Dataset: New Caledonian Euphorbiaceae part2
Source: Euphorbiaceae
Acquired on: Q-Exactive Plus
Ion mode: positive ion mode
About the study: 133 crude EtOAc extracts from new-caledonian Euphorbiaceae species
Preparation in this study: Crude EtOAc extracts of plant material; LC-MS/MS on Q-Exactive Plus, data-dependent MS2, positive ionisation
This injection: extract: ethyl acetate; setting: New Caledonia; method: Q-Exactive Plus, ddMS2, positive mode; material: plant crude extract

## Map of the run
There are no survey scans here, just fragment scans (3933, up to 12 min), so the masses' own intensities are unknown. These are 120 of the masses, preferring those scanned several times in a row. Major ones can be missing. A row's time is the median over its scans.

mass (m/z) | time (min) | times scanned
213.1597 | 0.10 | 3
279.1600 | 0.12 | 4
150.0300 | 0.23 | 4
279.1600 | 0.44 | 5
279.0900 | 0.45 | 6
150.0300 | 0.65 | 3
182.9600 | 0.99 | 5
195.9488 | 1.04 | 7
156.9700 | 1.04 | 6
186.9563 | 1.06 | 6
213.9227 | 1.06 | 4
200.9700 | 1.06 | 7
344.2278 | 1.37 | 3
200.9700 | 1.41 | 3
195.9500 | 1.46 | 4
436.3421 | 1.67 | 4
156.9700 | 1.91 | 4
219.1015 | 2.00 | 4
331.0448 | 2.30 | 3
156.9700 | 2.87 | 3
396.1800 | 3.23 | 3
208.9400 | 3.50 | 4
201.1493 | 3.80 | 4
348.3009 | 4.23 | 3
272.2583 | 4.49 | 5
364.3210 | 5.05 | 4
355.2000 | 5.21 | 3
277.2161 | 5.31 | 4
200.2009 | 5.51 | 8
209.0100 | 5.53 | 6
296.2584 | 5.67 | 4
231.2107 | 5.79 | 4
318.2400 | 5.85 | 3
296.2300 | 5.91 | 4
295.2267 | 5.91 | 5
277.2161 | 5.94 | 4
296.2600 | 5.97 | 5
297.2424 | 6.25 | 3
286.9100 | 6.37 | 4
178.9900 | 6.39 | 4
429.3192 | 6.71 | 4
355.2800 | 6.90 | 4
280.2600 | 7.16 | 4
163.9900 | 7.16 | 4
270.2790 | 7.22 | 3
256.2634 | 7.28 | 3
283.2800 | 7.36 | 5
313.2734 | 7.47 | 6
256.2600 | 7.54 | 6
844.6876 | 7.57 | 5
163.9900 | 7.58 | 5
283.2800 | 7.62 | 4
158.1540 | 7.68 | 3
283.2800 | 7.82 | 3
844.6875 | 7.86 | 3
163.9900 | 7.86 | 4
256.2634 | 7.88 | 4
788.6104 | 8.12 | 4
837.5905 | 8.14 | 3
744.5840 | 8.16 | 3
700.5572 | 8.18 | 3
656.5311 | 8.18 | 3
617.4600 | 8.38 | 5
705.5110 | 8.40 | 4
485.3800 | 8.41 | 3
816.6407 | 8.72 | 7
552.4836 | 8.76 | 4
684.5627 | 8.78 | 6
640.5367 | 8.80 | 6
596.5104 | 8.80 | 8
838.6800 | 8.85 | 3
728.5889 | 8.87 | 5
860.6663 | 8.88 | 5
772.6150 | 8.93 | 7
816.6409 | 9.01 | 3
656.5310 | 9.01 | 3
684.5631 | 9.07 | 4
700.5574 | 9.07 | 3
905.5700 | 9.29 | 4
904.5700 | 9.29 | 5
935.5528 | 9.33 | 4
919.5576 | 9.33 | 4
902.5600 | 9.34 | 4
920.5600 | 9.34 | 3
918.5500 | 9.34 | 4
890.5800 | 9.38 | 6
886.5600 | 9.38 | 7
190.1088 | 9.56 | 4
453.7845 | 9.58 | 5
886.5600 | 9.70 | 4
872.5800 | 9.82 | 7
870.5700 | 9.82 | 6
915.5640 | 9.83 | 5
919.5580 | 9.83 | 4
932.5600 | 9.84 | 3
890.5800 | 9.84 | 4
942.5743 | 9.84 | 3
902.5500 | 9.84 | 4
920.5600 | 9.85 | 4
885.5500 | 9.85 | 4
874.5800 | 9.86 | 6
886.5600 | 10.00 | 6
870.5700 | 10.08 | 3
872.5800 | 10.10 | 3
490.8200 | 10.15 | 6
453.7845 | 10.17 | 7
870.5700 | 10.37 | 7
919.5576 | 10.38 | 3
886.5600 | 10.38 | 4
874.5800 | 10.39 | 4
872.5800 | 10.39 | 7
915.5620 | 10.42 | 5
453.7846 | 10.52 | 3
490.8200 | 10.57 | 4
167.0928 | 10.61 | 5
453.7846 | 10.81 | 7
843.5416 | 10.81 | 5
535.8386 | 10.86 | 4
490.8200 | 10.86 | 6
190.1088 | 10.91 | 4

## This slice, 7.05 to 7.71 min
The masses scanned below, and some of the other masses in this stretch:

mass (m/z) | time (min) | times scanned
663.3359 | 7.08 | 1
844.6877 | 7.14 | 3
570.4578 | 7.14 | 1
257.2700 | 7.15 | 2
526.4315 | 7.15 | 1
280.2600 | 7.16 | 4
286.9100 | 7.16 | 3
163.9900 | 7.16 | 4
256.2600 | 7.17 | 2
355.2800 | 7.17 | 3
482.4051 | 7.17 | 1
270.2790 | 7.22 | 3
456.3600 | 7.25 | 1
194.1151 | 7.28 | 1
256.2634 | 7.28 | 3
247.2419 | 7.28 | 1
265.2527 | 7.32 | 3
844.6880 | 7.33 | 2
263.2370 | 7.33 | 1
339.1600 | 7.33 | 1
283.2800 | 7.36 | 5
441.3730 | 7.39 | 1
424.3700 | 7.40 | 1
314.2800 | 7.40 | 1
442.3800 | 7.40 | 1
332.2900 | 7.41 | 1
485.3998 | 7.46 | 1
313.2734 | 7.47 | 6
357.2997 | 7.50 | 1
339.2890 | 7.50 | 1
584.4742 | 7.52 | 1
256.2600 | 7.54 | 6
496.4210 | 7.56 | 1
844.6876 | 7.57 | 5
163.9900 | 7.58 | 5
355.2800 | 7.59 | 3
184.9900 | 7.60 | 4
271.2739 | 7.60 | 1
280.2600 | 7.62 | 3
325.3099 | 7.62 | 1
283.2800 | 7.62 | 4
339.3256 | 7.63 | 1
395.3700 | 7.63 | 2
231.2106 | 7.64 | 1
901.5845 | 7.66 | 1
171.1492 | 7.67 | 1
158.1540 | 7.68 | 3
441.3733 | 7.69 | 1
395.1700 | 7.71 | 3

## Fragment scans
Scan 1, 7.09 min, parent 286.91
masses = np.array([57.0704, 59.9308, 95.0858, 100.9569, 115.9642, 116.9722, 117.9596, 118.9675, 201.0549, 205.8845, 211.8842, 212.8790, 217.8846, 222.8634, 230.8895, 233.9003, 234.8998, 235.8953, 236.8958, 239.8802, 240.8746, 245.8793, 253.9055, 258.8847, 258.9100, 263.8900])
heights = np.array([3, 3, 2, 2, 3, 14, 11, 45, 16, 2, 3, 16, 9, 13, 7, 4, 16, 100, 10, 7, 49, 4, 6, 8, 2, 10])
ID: Likely inorganic or metal-containing ion.

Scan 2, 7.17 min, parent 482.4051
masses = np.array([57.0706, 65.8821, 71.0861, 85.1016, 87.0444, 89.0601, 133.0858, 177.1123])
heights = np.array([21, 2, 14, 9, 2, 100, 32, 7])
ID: Fragments with one fitting formula: 133.0858 C6H13O3+, 89.0601 C4H9O2+, 85.1016 C6H13+, 71.0861 C5H11+.

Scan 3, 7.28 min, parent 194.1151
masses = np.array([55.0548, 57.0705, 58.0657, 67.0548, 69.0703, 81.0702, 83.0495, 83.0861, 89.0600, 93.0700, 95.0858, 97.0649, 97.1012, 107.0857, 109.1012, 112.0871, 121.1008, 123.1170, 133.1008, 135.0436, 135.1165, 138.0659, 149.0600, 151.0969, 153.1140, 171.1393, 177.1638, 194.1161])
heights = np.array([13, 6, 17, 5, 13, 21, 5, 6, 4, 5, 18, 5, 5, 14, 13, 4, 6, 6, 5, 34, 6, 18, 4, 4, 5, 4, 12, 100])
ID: Fragments with one fitting formula: 153.1140 C7H13N4+, 151.0969 C6H15O4+, 123.1170 C9H15+, 109.1012 C8H13+, 97.1012 C7H13+, 97.0649 C6H9O+, 95.0858 C7H11+, 89.0600 C4H9O2+, 83.0861 C6H11+, 83.0495 C5H7O+, 81.0702 C6H9+, 69.0703 C5H9+, 67.0548 C5H7+, 58.0657 C3H8N+, 55.0548 C4H7+.

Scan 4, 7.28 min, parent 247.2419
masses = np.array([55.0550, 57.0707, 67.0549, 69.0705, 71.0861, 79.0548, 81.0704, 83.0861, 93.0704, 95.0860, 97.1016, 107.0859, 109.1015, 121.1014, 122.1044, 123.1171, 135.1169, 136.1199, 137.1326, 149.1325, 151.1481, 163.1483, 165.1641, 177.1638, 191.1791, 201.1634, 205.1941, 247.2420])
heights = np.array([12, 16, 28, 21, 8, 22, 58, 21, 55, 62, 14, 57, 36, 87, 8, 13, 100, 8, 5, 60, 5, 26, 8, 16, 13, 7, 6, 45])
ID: Fragments with one fitting formula: 165.1641 C12H21+, 163.1483 C12H19+, 151.1481 C11H19+, 149.1325 C11H17+, 137.1326 C10H17+, 135.1169 C10H15+, 123.1171 C9H15+, 121.1014 C9H13+, 109.1015 C8H13+, 107.0859 C8H11+, 97.1016 C7H13+, 95.0860 C7H11+, 93.0704 C7H9+, 83.0861 C6H11+, 81.0704 C6H9+, 79.0548 C6H7+, 71.0861 C5H11+.

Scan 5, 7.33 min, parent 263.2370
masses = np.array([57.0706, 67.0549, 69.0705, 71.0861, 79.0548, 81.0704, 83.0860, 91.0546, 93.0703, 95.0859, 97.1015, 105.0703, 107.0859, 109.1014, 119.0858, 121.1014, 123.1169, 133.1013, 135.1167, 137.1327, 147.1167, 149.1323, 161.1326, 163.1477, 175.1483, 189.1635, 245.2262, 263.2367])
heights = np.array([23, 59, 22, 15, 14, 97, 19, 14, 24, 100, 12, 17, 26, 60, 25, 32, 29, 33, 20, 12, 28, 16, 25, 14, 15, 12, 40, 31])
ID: [M+H]+ of 2,4,6-Tri-tert-butylphenol (C18H30O); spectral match. CC(C)(C)c1cc(C(C)(C)C)c(O)c(C(C)(C)C)c1.
Annotated peaks: 57.0706 = C4H9+; 67.0549 = C5H7+; 69.0705 = C5H9+; 79.0548 = C6H7+; 81.0704 = C6H9+; 83.0860 = C6H11+; 91.0546 = C7H7+; 93.0703 = C7H9+; 95.0859 = C7H11+; 105.0703 = C8H9+; 107.0859 = C8H11+; 109.1014 = C8H13+; 119.0858 = C9H11+; 121.1014 = C9H13+; 123.1169 = C9H15+; 133.1013 = C10H13+; 135.1167 = C10H15+; 147.1167 = C11H15+; 149.1323 = C11H17+; 161.1326 = C12H17+; 163.1477 = C12H19+; 175.1483 = C13H19+; 189.1635 = C14H21+; 245.2262 = C18H29+; 263.2367 = precursor

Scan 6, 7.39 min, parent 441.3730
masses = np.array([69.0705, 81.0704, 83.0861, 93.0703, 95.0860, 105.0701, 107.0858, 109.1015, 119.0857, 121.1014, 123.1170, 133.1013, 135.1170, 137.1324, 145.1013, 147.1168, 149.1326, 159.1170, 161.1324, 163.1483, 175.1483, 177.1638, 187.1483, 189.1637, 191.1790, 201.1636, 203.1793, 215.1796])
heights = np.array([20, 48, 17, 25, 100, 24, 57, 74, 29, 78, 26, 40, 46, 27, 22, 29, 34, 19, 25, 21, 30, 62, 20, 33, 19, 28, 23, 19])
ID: [M+H]+ of 22-Hydoxy-2-hopen-1-one (C30H48O2); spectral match. CC(C)(O)C1CCC2(C)C1CCC1(C)C2CCC2C3(C)C(=O)C=CC(C)(C)C3CCC21C.
Annotated peaks: 69.0705 = C5H9+; 81.0704 = C6H9+; 83.0861 = C6H11+; 93.0703 = C7H9+; 95.0860 = C7H11+; 105.0701 = C8H9+; 107.0858 = C8H11+; 109.1015 = C8H13+; 119.0857 = C9H11+; 121.1014 = C9H13+; 123.1170 = C9H15+; 133.1013 = C10H13+; 135.1170 = C10H15+; 137.1324 = C10H17+; 145.1013 = C11H13+; 147.1168 = C11H15+; 149.1326 = C11H17+; 159.1170 = C12H15+; 161.1324 = C12H17+; 163.1483 = C12H19+; 175.1483 = C13H19+; 177.1638 = C13H21+; 187.1483 = C14H19+; 189.1637 = C14H21+; 191.1790 = C14H23+; 201.1636 = C15H21+; 203.1793 = C15H23+; 215.1796 = C16H23+

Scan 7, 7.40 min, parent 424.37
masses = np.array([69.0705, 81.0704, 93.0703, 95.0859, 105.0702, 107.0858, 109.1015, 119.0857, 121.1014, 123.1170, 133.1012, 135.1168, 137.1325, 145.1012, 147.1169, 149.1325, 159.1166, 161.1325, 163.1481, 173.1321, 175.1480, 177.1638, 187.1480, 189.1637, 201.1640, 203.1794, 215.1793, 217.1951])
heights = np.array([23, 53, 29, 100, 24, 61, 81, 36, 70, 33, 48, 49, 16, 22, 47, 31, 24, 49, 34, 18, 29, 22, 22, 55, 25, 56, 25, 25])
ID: Fragments with one fitting formula: 163.1481 C12H19+, 161.1325 C12H17+, 149.1325 C11H17+, 147.1169 C11H15+, 145.1012 C11H13+, 137.1325 C10H17+, 135.1168 C10H15+, 133.1012 C10H13+, 123.1170 C9H15+, 121.1014 C9H13+, 119.0857 C9H11+, 109.1015 C8H13+, 107.0858 C8H11+, 105.0702 C8H9+, 95.0859 C7H11+, 93.0703 C7H9+, 81.0704 C6H9+, 69.0705 C5H9+.

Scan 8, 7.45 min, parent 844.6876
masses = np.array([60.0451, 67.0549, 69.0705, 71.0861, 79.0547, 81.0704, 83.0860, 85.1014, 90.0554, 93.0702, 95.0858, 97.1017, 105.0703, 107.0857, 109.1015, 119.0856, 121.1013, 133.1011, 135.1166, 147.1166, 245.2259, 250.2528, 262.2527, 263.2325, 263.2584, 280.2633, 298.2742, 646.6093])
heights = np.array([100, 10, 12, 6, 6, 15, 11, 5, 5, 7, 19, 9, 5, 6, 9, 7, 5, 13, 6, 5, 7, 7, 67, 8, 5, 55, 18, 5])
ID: Fragments with one fitting formula: 133.1011 C10H13+, 121.1013 C9H13+, 119.0856 C9H11+, 109.1015 C8H13+, 107.0857 C8H11+, 105.0703 C8H9+, 97.1017 C7H13+, 95.0858 C7H11+, 93.0702 C7H9+, 83.0860 C6H11+, 81.0704 C6H9+, 79.0547 C6H7+, 71.0861 C5H11+, 69.0705 C5H9+.

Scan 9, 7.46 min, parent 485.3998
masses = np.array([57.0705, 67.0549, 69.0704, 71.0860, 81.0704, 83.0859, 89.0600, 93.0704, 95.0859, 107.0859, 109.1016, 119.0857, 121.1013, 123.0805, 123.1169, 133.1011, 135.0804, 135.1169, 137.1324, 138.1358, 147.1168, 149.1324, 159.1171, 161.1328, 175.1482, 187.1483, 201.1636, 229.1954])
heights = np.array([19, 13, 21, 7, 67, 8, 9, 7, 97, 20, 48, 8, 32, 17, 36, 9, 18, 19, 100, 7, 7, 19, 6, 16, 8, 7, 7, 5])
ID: Fragments with one fitting formula: 161.1328 C12H17+, 159.1171 C12H15+, 149.1324 C11H17+, 147.1168 C11H15+, 137.1324 C10H17+, 135.1169 C10H15+, 135.0804 C9H11O+, 133.1011 C10H13+, 123.1169 C9H15+, 123.0805 C8H11O+, 121.1013 C9H13+, 119.0857 C9H11+, 109.1016 C8H13+, 107.0859 C8H11+, 95.0859 C7H11+, 93.0704 C7H9+, 89.0600 C4H9O2+, 83.0859 C6H11+, 81.0704 C6H9+, 71.0860 C5H11+, 69.0704 C5H9+, 57.0705 C4H9+.

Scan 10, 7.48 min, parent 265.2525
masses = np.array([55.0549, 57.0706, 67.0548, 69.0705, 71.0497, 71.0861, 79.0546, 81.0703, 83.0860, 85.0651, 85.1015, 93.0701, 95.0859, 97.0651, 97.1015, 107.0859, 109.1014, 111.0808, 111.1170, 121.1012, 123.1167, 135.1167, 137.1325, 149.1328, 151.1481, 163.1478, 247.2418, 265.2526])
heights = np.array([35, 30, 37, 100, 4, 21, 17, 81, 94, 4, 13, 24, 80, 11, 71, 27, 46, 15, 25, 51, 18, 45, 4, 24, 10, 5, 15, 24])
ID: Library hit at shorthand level: FA 18:1 | C18H34O2 | [M+H-H2O]+.
Annotated peaks: 55.0549 = C4H7+; 57.0706 = C4H9+; 67.0548 = C5H7+; 69.0705 = C5H9+; 71.0497 = C4H7O+; 71.0861 = C5H11+; 79.0546 = C6H7+; 81.0703 = C6H9+; 83.0860 = C6H11+; 85.0651 = C5H9O+; 85.1015 = C6H13+; 93.0701 = C7H9+; 95.0859 = C7H11+; 97.0651 = C6H9O+; 97.1015 = C7H13+; 107.0859 = C8H11+; 109.1014 = C8H13+; 111.0808 = C7H11O+; 111.1170 = C8H15+; 121.1012 = C9H13+; 123.1167 = C9H15+; 135.1167 = C10H15+; 137.1325 = C10H17+; 149.1328 = C11H17+; 151.1481 = C11H19+; 163.1478 = C12H19+; 247.2418 = C18H31+; 265.2526 = precursor

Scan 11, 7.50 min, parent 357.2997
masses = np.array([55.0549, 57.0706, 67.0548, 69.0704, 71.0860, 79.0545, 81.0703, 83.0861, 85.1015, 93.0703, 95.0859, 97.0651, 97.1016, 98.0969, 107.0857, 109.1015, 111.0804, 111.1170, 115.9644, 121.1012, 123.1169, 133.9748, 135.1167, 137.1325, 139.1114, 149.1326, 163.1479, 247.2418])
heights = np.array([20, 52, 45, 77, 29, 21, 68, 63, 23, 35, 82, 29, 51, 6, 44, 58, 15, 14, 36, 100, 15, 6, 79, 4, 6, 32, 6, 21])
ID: MG 18:1, C21H40O4, [M+H]+ (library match). The chain is known only by its carbons and double bonds.
Annotated peaks: 55.0549 = C4H7+; 57.0706 = C4H9+; 67.0548 = C5H7+; 69.0704 = C5H9+; 71.0860 = C5H11+; 79.0545 = C6H7+; 81.0703 = C6H9+; 83.0861 = C6H11+; 85.1015 = C6H13+; 93.0703 = C7H9+; 95.0859 = C7H11+; 97.0651 = C6H9O+; 97.1016 = C7H13+; 107.0857 = C8H11+; 109.1015 = C8H13+; 111.0804 = C7H11O+; 111.1170 = C8H15+; 121.1012 = C9H13+; 123.1169 = C9H15+; 135.1167 = C10H15+; 149.1326 = C11H17+; 163.1479 = C12H19+

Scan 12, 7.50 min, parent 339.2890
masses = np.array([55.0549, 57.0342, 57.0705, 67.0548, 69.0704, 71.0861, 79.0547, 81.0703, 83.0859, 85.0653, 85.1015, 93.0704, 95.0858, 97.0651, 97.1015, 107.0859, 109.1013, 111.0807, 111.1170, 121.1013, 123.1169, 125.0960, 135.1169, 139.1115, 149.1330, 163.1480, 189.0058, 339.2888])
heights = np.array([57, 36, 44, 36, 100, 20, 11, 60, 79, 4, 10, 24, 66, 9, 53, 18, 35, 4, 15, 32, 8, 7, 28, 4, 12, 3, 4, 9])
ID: Comes out with scan 11, and together they fit one molecule, C21H40O4, as [M+H]+ there and [M+H-H2O]+ here. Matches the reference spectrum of MG 18:1: C21H40O4, ion [M+H-H2O]+.
Annotated peaks: 55.0549 = C4H7+; 57.0342 = C3H5O+; 57.0705 = C4H9+; 67.0548 = C5H7+; 69.0704 = C5H9+; 71.0861 = C5H11+; 79.0547 = C6H7+; 81.0703 = C6H9+; 83.0859 = C6H11+; 85.0653 = C5H9O+; 85.1015 = C6H13+; 93.0704 = C7H9+; 95.0858 = C7H11+; 97.0651 = C6H9O+; 97.1015 = C7H13+; 107.0859 = C8H11+; 109.1013 = C8H13+; 111.0807 = C7H11O+; 111.1170 = C8H15+; 121.1013 = C9H13+; 123.1169 = C9H15+; 125.0960 = C8H13O+; 135.1169 = C10H15+; 139.1115 = C9H15O+; 149.1330 = C11H17+; 163.1480 = C12H19+; 339.2888 = precursor

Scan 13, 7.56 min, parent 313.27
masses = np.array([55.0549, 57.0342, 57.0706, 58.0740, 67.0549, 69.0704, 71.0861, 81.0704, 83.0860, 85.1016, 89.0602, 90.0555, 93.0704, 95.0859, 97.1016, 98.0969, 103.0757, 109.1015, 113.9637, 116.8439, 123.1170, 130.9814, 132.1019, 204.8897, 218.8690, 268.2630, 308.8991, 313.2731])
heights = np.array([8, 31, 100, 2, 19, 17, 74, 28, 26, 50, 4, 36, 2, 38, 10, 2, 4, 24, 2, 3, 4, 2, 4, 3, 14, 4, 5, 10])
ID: Fragments with one fitting formula: 109.1015 C8H13+, 97.1016 C7H13+, 95.0859 C7H11+, 90.0555 C3H8NO2+, 85.1016 C6H13+, 83.0860 C6H11+, 81.0704 C6H9+, 71.0861 C5H11+, 69.0704 C5H9+.

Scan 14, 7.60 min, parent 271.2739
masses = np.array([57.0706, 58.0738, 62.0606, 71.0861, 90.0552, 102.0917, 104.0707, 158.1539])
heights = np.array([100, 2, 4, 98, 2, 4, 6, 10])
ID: Fragments with one fitting formula: 158.1539 C9H20NO+, 71.0861 C5H11+.

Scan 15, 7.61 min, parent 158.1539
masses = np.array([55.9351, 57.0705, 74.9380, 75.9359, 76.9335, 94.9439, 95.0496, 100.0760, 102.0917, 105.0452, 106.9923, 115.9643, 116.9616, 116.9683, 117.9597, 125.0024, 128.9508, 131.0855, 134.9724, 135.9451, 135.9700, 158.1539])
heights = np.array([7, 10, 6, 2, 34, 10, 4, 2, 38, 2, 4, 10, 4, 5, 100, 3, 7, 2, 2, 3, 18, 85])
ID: Fragments with one fitting formula: 102.0917 C5H12NO+.

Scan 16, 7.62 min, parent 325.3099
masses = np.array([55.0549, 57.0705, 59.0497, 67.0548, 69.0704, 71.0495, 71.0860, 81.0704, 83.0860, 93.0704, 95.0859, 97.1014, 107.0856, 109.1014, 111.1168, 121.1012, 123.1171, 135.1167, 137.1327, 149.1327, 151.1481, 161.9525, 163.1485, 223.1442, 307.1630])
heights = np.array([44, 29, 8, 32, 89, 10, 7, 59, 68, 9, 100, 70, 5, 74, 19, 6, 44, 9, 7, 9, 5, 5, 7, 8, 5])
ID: Fragments with one fitting formula: 137.1327 C10H17+, 123.1171 C9H15+, 121.1012 C9H13+, 111.1168 C8H15+, 109.1014 C8H13+, 107.0856 C8H11+, 97.1014 C7H13+, 95.0859 C7H11+, 93.0704 C7H9+, 83.0860 C6H11+, 81.0704 C6H9+, 71.0860 C5H11+, 71.0495 C4H7O+, 69.0704 C5H9+, 67.0548 C5H7+.

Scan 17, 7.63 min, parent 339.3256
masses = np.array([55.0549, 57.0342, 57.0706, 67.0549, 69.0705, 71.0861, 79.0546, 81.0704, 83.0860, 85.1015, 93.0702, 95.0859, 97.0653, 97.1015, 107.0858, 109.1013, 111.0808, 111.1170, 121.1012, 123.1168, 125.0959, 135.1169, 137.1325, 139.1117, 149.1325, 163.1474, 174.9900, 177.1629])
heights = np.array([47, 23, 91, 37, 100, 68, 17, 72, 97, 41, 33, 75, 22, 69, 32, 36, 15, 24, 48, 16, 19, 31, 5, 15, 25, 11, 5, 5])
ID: Fragments with one fitting formula: 139.1117 C9H15O+, 135.1169 C10H15+, 125.0959 C8H13O+, 123.1168 C9H15+, 121.1012 C9H13+, 111.1170 C8H15+, 111.0808 C7H11O+, 109.1013 C8H13+, 107.0858 C8H11+, 97.1015 C7H13+, 97.0653 C6H9O+, 95.0859 C7H11+, 93.0702 C7H9+, 85.1015 C6H13+, 83.0860 C6H11+, 81.0704 C6H9+, 79.0546 C6H7+, 71.0861 C5H11+, 69.0705 C5H9+.

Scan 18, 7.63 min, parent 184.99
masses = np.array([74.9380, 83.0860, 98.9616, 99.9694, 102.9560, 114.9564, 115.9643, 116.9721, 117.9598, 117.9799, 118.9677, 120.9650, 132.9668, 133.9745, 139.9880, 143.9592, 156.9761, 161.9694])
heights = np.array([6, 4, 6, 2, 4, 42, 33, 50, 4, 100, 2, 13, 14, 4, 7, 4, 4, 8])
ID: Likely inorganic or metal-containing ion.

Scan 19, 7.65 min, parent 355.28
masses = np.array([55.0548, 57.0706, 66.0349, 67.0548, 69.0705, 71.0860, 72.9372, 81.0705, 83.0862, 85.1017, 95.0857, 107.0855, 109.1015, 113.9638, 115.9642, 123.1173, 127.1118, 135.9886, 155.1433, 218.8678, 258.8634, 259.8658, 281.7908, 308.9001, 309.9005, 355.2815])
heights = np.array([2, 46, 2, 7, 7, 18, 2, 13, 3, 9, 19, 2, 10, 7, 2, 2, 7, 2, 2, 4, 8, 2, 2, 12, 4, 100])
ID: Fragments with one fitting formula: 127.1118 C8H15O+, 109.1015 C8H13+, 95.0857 C7H11+, 85.1017 C6H13+, 81.0705 C6H9+, 71.0860 C5H11+, 67.0548 C5H7+.

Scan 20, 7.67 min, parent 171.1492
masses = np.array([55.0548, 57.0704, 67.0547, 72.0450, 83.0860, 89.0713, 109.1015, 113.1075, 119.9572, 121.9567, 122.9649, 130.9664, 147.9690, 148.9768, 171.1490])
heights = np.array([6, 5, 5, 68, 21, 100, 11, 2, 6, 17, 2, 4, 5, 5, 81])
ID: Fragments with one fitting formula: 109.1015 C8H13+, 89.0713 C3H9N2O+, 83.0860 C6H11+, 72.0450 C3H6NO+, 67.0547 C5H7+, 55.0548 C4H7+.

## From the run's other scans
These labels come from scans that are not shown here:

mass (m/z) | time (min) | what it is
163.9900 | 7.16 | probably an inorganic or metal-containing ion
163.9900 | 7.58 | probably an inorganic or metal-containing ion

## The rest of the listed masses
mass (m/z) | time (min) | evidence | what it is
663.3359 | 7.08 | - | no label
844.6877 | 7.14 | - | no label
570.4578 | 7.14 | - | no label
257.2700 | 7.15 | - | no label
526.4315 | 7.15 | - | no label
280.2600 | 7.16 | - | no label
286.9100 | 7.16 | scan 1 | probably an inorganic or metal-containing ion
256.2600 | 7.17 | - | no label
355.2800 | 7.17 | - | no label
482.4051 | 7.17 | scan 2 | no label
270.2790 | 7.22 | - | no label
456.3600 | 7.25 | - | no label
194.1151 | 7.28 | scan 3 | no label
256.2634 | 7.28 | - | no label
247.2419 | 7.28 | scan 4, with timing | probably [M+H-2H2O]+ of the molecule that gives 265.2527 (putatively FA 18:1)
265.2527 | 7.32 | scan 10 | putatively FA 18:1, C18H34O2 [M+H-H2O]+
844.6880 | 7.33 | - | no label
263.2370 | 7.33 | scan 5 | putatively 2,4,6-Tri-tert-butylphenol, C18H30O [M+H]+, usually a lab contaminant
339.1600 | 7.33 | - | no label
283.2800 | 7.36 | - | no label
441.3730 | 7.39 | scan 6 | putatively 22-Hydoxy-2-hopen-1-one, C30H48O2 [M+H]+
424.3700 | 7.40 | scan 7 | no label
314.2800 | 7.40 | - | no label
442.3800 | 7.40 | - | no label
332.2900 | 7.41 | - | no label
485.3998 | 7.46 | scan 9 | no label
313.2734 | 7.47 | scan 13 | no label
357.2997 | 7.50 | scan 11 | putatively MG 18:1, C21H40O4 [M+H]+
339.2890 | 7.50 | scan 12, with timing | probably [M+H-H2O]+ of the molecule that gives 357.2997 (putatively MG 18:1)
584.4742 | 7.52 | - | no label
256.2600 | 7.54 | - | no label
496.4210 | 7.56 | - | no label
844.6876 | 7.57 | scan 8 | no label
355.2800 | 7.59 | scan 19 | no label
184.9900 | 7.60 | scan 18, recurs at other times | probably an inorganic or metal-containing ion (perhaps background, or a peak's tail)
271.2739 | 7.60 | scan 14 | no label
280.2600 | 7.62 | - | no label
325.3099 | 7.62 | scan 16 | no label
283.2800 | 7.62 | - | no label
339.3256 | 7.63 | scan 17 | no label
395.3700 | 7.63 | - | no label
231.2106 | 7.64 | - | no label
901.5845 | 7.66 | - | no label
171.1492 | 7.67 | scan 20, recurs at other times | no label (perhaps background, or a peak's tail)
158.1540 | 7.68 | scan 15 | no label
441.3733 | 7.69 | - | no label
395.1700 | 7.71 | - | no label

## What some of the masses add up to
- At 7.32 min, 2 masses probably come from one molecule, putatively FA 18:1 (C18H34O2): 265.2527 [M+H-H2O]+ and 247.2419 [M+H-2H2O]+.
- At 7.50 min, 2 masses probably come from one molecule, putatively MG 18:1 (C21H40O4): 357.2997 [M+H]+ and 339.2890 [M+H-H2O]+.